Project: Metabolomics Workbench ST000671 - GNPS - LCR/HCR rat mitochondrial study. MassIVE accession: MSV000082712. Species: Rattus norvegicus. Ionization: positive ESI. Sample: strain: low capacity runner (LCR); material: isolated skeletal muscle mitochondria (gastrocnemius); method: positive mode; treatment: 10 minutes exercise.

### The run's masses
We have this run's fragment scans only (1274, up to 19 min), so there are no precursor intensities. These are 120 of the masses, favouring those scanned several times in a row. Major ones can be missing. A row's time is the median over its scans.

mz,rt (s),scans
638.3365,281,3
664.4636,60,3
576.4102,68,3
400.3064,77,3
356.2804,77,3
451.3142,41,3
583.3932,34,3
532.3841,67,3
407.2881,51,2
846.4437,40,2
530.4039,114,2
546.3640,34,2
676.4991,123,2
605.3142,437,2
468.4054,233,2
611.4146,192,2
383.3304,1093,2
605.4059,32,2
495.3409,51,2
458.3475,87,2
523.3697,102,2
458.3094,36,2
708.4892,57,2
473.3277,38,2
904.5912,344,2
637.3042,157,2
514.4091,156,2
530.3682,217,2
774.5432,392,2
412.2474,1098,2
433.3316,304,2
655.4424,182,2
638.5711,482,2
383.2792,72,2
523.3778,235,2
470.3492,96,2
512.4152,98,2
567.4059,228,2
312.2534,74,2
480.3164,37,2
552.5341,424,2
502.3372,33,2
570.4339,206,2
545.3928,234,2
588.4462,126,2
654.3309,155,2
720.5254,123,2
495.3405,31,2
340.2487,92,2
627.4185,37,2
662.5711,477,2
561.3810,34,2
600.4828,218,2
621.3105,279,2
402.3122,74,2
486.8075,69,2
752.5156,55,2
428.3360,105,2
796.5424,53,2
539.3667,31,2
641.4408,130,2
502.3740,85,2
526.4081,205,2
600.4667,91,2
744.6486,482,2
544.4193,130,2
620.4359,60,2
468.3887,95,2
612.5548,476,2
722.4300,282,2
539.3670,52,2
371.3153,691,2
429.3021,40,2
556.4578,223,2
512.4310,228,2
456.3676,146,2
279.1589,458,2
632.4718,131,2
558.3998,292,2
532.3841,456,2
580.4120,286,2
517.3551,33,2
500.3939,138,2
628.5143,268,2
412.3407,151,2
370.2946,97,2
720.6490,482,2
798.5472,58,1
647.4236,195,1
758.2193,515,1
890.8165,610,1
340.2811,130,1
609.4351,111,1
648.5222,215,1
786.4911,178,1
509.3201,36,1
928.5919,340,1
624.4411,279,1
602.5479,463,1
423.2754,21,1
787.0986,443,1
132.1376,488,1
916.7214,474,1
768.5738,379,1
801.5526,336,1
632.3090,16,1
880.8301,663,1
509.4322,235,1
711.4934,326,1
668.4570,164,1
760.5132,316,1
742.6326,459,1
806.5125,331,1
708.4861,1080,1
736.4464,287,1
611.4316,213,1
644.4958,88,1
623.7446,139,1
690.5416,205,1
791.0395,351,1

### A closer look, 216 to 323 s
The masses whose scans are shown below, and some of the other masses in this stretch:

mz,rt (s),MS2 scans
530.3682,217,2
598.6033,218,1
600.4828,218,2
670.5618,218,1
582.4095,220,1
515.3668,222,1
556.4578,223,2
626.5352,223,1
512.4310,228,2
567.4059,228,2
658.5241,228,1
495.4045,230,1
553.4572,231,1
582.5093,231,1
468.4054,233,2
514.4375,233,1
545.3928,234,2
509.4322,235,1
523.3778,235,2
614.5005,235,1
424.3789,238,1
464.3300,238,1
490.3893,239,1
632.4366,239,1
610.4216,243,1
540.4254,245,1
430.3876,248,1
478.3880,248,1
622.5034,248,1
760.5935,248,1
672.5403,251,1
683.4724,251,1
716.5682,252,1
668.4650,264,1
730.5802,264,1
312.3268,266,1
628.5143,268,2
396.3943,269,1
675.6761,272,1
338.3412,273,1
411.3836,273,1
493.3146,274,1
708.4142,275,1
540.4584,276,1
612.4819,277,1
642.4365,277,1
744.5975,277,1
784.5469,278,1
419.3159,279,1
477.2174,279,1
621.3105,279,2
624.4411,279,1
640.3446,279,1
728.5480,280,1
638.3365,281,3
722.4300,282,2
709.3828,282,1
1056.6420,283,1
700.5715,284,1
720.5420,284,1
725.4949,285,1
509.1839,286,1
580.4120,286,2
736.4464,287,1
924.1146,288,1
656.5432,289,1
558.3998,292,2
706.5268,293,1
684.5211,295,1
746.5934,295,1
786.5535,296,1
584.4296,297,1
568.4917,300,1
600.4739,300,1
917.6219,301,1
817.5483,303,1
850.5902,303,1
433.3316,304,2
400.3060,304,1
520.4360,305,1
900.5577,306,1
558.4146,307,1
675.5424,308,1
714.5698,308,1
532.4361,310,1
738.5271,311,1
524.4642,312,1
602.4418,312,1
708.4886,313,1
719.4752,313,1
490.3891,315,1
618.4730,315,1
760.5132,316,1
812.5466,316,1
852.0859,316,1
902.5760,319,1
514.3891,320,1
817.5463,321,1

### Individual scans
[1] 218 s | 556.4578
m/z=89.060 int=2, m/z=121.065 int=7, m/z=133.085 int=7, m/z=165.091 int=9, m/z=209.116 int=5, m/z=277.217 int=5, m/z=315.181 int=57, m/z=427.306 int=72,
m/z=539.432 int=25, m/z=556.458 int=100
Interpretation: Ion C32H62NO6+, likely [M+NH4]+ of C32H58O6; structure open. Confidence 0.99.
Fragment ions: 121.065 C8H9O+; 165.091 C10H13O2+; 209.116 C12H17O3+; 277.217 C18H29O2+; 315.181 C16H27O6+; 427.306 C24H43O6+; 539.432 C32H59O6+ loss of NH3; 556.458 C32H62NO6+ (precursor)
Chance of each structure for C32H58O6 [M+NH4]+: CCCCCCCCOCCOCCOCCOCCOCCOc1ccc(C(C)(C)CC(C)(C)C)cc1 (in silico) (0.13); CCCCC(CC)COCCOCCOCCOCCOCCOc1ccc(C(C)(C)CC(C)(C)C)cc1 (in silico) (0.06); none of these (0.81)

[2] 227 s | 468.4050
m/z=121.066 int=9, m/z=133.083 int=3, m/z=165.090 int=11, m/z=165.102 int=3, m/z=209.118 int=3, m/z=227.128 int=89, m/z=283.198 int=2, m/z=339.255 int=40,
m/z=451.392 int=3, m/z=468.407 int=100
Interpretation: Best ion formula, uncertain: C28H54NO4+. Confidence 0.81. Class: Benzene and substituted derivatives.
Fragment ions: 227.128 C12H19O4+; 339.255 C20H35O4+; 468.407 C28H54NO4+ (precursor)

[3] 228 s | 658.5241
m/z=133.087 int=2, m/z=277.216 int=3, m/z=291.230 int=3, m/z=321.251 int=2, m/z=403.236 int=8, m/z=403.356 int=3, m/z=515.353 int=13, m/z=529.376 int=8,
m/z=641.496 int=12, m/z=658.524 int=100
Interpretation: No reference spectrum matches. Formula: undetermined. Mass differences fit NH3 to 641.496.

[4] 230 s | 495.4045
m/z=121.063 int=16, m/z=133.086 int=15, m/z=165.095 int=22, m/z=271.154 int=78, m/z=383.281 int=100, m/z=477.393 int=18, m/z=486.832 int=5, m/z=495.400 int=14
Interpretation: Ion formula C30H55O5+; adduct and structure open. This ion alone may not settle the call. Confidence 0.93.
Fragment ions: 271.154 C14H23O5+; 383.281 C22H39O5+; 477.393 C30H53O4+ loss of H2O; 495.400 C30H55O5+ (precursor)

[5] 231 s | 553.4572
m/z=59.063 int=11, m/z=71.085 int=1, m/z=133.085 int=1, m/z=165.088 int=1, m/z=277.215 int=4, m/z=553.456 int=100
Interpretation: Ion formula C32H61N2O5+; adduct and structure open. This ion alone may not settle the call.

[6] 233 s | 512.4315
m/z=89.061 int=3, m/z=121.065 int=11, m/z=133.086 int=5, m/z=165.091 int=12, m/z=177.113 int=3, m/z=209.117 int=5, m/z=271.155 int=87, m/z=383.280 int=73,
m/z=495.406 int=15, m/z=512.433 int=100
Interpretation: Ion C30H58NO5+, likely [M+NH4]+ of C30H54O5; structure open. Confidence 0.99. Class: Benzene and substituted derivatives.
Fragment ions: 121.065 C8H9O+; 165.091 C10H13O2+; 209.117 C12H17O3+; 271.155 C14H23O5+; 383.280 C22H39O5+; 495.406 C30H55O5+ loss of NH3; 512.433 C30H58NO5+ (precursor)
Chance of each structure for C30H54O5 [M+NH4]+: CCCCCCCCOCCOCCOCCOCCOc1ccc(C(C)(C)CC(C)(C)C)cc1 (in silico) (0.13); none of these (0.87)

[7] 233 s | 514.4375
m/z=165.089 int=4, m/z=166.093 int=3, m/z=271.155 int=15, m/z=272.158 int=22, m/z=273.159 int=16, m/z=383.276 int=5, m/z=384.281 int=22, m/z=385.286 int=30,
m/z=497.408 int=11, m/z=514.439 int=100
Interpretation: Best ion formula, uncertain: C30H58NO5+. What was isolated is the M+2 isotope of that ion.

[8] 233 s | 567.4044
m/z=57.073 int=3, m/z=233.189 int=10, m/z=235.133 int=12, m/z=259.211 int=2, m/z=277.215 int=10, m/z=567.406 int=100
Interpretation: Best ion formula, uncertain: C36H55O5+. Confidence 0.83.
Fragment ions: 233.189 C16H25O+; 235.133 C14H19O3+; 277.215 C18H29O2+; 567.406 C36H55O5+ (precursor)

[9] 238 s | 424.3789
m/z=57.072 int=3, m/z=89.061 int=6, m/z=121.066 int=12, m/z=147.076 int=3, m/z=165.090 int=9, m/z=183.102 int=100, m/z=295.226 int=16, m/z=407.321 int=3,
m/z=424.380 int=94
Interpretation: Best ion formula, uncertain: C26H50NO3+. Confidence 0.66.
Fragment ions: 121.066 C8H9O+; 183.102 C10H15O3+; 295.226 C18H31O3+; 424.380 C26H50NO3+ (precursor)

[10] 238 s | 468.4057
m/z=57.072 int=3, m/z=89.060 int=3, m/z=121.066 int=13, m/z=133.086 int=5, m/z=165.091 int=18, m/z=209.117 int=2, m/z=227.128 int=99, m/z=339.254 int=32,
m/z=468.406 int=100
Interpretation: Best ion formula, uncertain: C28H54NO4+. Confidence 0.81.
Fragment ions: 121.066 C8H9O+; 165.091 C10H13O2+; 227.128 C12H19O4+; 339.254 C20H35O4+; 468.406 C28H54NO4+ (precursor)

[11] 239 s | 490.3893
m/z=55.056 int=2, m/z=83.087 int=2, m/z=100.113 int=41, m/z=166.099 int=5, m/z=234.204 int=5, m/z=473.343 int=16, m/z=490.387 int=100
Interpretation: Best ion formula, uncertain: C30H52NO4+. This scan alone may not settle the call. Confidence 0.70.
Fragment ions: 100.113 C6H14N+; 166.099 C10H14O2+•; 490.387 C30H52NO4+ (precursor)

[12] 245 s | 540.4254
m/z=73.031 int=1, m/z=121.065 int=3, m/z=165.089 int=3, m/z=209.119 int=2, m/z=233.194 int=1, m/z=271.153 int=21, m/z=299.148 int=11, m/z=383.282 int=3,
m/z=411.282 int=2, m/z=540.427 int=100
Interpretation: Best ion formula, uncertain: C31H58NO6+. The call may need more than this one scan. Confidence 0.61.
Fragment ions: 121.065 C8H9O+; 209.119 C15H15N+•; 271.153 C14H23O5+; 299.148 C15H23O6+; 540.427 C31H58NO6+ (precursor)

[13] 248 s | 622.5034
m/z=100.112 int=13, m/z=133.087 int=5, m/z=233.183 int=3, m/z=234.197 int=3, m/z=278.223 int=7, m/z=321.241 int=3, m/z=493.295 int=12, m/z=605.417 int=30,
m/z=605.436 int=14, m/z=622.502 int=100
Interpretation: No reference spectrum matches. Formula: undetermined. By mass alone: 133.087 C6H13O3+, 100.112 C6H14N+. Possible markers: 133.087 (polyethylene glycol unit).

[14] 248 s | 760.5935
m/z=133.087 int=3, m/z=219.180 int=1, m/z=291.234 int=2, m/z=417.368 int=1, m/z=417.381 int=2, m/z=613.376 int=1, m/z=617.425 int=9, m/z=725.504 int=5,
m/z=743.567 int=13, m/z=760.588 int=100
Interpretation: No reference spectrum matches. Formula: undetermined. Mass differences fit NH3 to 743.567. By mass alone: 133.087 C6H13O3+. Possible markers: 133.087 (polyethylene glycol unit).

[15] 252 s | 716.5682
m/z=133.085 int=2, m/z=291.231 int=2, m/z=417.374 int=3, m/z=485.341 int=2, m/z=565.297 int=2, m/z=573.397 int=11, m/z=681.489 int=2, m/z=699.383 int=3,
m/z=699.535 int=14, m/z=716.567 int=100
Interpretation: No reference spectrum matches. Formula: undetermined.

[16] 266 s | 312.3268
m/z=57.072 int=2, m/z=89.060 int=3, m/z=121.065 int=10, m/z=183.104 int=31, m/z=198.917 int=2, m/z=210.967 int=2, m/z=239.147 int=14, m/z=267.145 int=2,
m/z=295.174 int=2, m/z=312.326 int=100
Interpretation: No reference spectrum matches. Formula: undetermined. By mass alone: 89.060 C4H9O2+.

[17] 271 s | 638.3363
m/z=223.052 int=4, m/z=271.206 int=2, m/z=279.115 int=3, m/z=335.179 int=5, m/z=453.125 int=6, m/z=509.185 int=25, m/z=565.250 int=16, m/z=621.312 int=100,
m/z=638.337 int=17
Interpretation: Best ion formula, uncertain: C33H54NO7P2+. Confidence 0.59.
Fragment ions: 453.125 C21H27O7P2+; 509.185 C25H35O7P2+; 565.250 C29H43O7P2+ loss of C4H11N; 621.312 C33H51O7P2+ loss of NH3; 638.337 C33H54NO7P2+ (precursor)
Chance of each structure for C33H50O7P2 [M+NH4]+: CC(C)(C)c1ccc(OP2OCC3(CO2)COP(=O)(Oc2ccc(C(C)(C)C)cc2C(C)(C)C)OC3)c(C(C)(C)C)c1 (0.39); none of these (0.61)

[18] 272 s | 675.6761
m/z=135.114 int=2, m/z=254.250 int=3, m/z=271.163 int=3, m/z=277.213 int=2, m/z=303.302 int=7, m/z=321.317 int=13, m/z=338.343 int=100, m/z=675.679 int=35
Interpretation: Ion formula C44H87N2O2+; adduct and structure open. Confidence 0.98.
Fragment ions: 303.302 C17H39N2O2+; 321.317 C22H41O+; 338.343 C22H44NO+; 675.679 C44H87N2O2+ (precursor)

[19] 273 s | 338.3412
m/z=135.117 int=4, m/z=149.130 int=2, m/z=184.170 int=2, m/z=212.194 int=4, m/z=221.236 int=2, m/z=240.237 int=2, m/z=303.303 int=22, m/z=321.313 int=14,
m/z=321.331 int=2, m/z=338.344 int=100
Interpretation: Ion formula C22H44NO+; adduct and structure open. Confidence 0.98.
Fragment ions: 135.117 C10H15+; 184.170 C11H22NO+; 303.303 C22H39+ loss of H2O + NH3; 338.344 C22H44NO+ (precursor)

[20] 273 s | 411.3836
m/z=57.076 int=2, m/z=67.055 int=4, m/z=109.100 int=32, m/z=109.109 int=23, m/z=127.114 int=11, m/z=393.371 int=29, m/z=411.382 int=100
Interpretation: Ion formula C26H51O3+; adduct and structure open. This scan alone may not settle the call.

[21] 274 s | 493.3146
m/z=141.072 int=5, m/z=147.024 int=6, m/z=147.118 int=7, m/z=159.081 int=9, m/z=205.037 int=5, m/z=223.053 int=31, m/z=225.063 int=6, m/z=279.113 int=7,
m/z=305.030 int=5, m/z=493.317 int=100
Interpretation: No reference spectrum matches. Formula: undetermined. By mass alone: 147.118 C11H15+.

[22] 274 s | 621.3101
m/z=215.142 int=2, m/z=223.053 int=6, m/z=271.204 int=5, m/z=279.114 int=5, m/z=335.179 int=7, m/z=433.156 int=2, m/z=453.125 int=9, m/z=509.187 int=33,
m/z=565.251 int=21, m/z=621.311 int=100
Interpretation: Ion C33H51O7P2+, likely [M+H]+ of C33H50O7P2; structure open. Confidence 0.94.
Fragment ions: 223.053 C11H12O3P+; 279.114 C15H20O3P+; 433.156 C19H31O7P2+; 453.125 C21H27O7P2+; 509.187 C25H35O7P2+; 565.251 C29H43O7P2+ loss of C4H8; 621.311 C33H51O7P2+ (precursor)

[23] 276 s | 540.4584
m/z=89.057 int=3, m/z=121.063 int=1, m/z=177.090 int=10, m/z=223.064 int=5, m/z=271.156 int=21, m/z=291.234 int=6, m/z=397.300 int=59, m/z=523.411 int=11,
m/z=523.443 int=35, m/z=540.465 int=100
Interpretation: Best ion formula, uncertain: C32H62NO5+. This scan alone may not settle the call.

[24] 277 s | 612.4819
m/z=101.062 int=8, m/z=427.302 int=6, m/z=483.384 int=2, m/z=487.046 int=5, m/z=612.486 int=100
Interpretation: Best ion formula, uncertain: C35H66NO7+.

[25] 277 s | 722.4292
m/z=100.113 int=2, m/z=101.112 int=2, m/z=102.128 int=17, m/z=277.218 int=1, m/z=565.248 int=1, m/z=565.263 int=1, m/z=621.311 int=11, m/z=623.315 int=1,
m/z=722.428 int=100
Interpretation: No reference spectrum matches. Formula: undetermined. By mass alone: 102.128 C6H16N+, 100.113 C6H14N+.

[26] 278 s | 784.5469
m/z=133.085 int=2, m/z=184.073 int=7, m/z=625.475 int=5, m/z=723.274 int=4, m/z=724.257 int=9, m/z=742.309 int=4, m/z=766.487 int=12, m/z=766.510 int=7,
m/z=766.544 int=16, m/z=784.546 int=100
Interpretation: Best ion formula, uncertain: C43H79NO9P+. This scan alone may not settle the call.

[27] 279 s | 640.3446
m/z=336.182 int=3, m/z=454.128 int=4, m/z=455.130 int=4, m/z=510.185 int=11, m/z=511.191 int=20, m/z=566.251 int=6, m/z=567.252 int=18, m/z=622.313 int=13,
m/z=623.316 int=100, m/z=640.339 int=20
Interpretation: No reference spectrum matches. Formula: undetermined.

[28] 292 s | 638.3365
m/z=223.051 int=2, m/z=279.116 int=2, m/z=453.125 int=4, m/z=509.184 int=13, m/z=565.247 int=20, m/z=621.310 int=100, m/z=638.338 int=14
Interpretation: This mass peaks at the same time as that of scan 22, and together they fit one molecule, C33H50O7P2, as [M+H]+ there and [M+NH4]+ here. The ion is then C33H54NO7P2+.
Fragment ions: 509.184 C25H35O7P2+; 565.247 C29H43O7P2+ loss of C4H11N; 621.310 C33H51O7P2+ loss of NH3; 638.338 C33H54NO7P2+ (precursor)
Chance of each structure for C33H50O7P2 [M+NH4]+: CC(C)(C)c1ccc(OP2OCC3(CO2)COP(=O)(Oc2ccc(C(C)(C)C)cc2C(C)(C)C)OC3)c(C(C)(C)C)c1 (0.39); none of these (0.61)

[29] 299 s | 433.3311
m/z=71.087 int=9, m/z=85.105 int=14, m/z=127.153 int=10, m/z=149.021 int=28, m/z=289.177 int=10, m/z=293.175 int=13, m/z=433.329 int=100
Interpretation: Ion formula C27H45O4+; adduct and structure open.

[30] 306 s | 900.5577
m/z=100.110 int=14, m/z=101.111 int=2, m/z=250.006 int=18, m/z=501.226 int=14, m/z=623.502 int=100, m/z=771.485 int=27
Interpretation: Best ion formula, uncertain: C47H83NO13P+. Confidence 0.73.
Fragment ions: 501.226 C24H38O9P+

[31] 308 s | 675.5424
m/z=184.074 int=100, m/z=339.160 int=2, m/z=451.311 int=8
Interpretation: Ion C37H76N2O6P+, likely [M+H]+ of C37H75N2O6P; structure open. Confidence 0.90.
Fragment ions: 184.074 C5H15NO4P+

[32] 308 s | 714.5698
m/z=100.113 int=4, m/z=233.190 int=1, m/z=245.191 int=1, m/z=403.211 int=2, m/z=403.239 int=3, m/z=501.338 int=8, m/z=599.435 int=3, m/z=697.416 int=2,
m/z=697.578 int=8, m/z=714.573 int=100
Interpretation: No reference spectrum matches. Formula: undetermined. By mass alone: 100.113 C6H14N+.

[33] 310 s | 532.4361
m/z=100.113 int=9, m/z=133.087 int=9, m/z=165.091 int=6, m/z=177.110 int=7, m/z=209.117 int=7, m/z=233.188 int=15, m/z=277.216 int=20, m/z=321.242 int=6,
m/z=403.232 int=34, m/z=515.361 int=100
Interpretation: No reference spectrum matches. Formula: undetermined. By mass alone: 133.087 C6H13O3+.

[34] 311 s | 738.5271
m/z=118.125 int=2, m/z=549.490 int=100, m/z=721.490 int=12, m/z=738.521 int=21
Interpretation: Level 3: PG 32:1 | C38H73O10P | [M+NH4]+.
Fragment ions: 549.490 C35H65O4+; 738.521 C38H77NO10P+ (precursor)

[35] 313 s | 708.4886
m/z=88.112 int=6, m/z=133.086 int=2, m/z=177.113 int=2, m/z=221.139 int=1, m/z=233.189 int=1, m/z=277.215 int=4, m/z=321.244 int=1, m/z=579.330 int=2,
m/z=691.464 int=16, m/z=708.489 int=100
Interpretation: Ion formula C36H70NO12+; adduct and structure open. Confidence 0.99.
Fragment ions: 133.086 C6H13O3+; 177.113 C8H17O4+; 221.139 C10H21O5+; 277.215 C18H29O2+; 321.244 C20H33O3+; 691.464 C36H67O12+ loss of NH3; 708.489 C36H70NO12+ (precursor)

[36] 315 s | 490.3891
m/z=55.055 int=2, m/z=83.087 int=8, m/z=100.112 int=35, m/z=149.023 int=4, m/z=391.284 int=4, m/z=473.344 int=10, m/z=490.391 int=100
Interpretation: Ion C30H52NO4+, likely [M+H]+ of C30H51NO4; structure open. Confidence 0.86.
Fragment ions: 55.055 C4H7+; 100.112 C6H14N+; 149.023 C8H5O3+; 391.284 C24H39O4+ loss of C6H13N; 490.391 C30H52NO4+ (precursor)

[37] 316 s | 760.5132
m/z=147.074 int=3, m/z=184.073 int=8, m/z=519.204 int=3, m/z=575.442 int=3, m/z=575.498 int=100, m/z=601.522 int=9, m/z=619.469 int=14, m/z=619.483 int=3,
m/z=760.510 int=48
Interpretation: Ion formula C40H75NO10P+; adduct and structure open. Confidence 1.00.
Fragment ions: 184.073 C5H15NO4P+; 601.522 C39H69O4+; 619.469 C34H68O7P+; 760.510 C40H75NO10P+ (precursor)

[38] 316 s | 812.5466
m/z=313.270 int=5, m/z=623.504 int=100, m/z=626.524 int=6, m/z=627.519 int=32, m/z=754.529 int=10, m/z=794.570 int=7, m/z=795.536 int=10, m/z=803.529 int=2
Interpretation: phosphatidylglycerol (or its isomer BMP); PG 38:6; C44H75O10P; [M+NH4]+.
Fragment ions: 627.519 C37H71O7+

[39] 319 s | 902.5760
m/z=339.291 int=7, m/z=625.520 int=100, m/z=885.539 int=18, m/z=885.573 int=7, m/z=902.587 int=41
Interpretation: Ion C47H85NO13P+, likely [M+NH4]+ of C47H81O13P; structure open. Confidence 1.00. Class: Glycerophospholipids.
Fragment ions: 339.291 C21H39O3+; 902.587 C47H85NO13P+ (precursor)

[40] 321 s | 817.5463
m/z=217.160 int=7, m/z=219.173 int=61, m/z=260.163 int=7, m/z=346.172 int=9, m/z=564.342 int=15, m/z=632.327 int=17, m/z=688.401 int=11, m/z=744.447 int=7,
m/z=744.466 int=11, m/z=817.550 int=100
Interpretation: Best ion formula, uncertain: C48H73N4O7+. Confidence 0.74. Class: Benzene and substituted derivatives.
Fragment ions: 217.160 C15H21O+; 219.173 C13H21N3+•; 564.342 C33H46N3O5+; 817.550 C48H73N4O7+ (precursor)
Chance of each structure for C48H69N3O7 [M+NH4]+: CC(C)(C)c1cc(Cn2c(=O)n(Cc3cc(C(C)(C)C)c(O)c(C(C)(C)C)c3)c(=O)n(C(O)c3cc(C(C)(C)C)c(O)c(C(C)(C)C)c3)c2=O)cc(C(C)(C)C)c1O (in silico) (0.12); CC(C)(C)c1cc(Cn2c(=O)n(Cc3cc(C(C)(C)C)c(O)c(C(C)(C)C)c3)c(=O)n(Cc3cc(C(C)(C)C)c(O)c(C(C)(C)CO)c3)c2=O)cc(C(C)(C)C)c1O (in silico) (0.04); none of these (0.84)

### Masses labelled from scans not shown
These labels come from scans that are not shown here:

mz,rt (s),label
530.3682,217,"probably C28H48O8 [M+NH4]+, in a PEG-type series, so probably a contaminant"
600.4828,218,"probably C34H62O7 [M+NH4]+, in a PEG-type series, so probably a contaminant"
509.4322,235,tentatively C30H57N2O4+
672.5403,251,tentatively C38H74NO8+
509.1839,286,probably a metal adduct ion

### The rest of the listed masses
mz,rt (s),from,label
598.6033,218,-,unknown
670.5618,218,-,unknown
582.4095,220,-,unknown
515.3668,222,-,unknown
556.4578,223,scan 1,"probably C32H58O6 [M+NH4]+, in a PEG-type series, so probably a contaminant"
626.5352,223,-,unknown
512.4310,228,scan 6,"probably C30H54O5 [M+NH4]+, in a PEG-type series, so probably a contaminant"
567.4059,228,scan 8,tentatively C36H55O5+
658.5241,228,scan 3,unknown
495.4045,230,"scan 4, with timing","probably [M+H]+ of the molecule that gives 512.4310 (C30H54O5), in a PEG-type series, so probably a contaminant"
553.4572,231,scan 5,probably C32H61N2O5+
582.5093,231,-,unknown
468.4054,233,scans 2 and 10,"tentatively C28H54NO4+, in a PEG-type series, so probably a contaminant"
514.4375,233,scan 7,perhaps an isotope peak of C30H58NO5+
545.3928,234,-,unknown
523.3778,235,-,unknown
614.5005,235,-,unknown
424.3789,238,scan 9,"tentatively C26H50NO3+, in a PEG-type series, so probably a contaminant"
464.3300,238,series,"likely an ethoxylated polymer, in a series with steps of C2H4O"
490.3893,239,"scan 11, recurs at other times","tentatively C30H52NO4+ (perhaps background, or a peak's tail)"
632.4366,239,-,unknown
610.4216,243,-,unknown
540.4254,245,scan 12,tentatively C31H58NO6+
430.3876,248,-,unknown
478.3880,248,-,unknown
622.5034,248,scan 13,unknown
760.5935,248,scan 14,unknown
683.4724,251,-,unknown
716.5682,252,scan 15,unknown
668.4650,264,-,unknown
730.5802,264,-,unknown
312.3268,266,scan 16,unknown
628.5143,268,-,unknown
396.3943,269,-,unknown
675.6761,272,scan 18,C44H87N2O2+
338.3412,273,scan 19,C22H44NO+
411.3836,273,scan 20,probably C26H51O3+
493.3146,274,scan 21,unknown
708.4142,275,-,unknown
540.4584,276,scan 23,tentatively C32H62NO5+
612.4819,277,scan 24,tentatively C35H66NO7+
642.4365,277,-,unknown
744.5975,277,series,"likely an ethoxylated polymer, in a series with steps of C2H4O"
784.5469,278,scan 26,tentatively C43H79NO9P+
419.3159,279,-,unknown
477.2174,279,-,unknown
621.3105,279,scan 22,probably C33H50O7P2 [M+H]+
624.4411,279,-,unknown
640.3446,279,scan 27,unknown
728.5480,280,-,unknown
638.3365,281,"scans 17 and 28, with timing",probably [M+NH4]+ of the molecule that gives 621.3105 (C33H50O7P2)
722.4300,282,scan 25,unknown
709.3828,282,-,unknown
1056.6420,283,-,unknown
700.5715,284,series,"likely an ethoxylated polymer, in a series with steps of C2H4O"
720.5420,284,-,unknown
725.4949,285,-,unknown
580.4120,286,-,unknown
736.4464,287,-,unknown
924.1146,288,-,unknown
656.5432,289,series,"likely an ethoxylated polymer, in a series with steps of C2H4O"
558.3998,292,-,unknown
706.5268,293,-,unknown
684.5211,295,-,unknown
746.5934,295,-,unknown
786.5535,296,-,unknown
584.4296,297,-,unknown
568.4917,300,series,"likely an ethoxylated polymer, in a series with steps of C2H4O"
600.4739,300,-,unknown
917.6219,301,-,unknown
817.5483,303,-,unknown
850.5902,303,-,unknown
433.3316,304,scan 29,probably C27H45O4+
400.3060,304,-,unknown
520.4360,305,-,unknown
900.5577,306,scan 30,tentatively C47H83NO13P+
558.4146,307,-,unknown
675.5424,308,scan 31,probably C37H75N2O6P [M+H]+
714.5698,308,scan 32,unknown
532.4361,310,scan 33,unknown
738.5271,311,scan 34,"PG 32:1 or its isomer BMP, C38H73O10P [M+NH4]+"
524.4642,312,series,"likely an ethoxylated polymer, in a series with steps of C2H4O"
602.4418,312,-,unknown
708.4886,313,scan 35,C36H70NO12+
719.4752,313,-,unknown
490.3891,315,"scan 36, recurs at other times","probably C30H51NO4 [M+H]+ (perhaps background, or a peak's tail)"
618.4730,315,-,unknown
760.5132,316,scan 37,C40H75NO10P+
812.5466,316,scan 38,"PG 38:6 or its isomer BMP, C44H75O10P [M+NH4]+"
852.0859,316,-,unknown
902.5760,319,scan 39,probably C47H81O13P [M+NH4]+
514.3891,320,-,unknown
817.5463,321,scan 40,tentatively C48H73N4O7+

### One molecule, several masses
- At 228 s, 2 masses probably come from one molecule, C30H54O5, in a PEG-type series, so probably a contaminant: 512.4310 [M+NH4]+ and 495.4045 [M+H]+.
- At 279 s, 2 masses probably come from one molecule, C33H50O7P2: 621.3105 [M+H]+ and 638.3365 [M+NH4]+.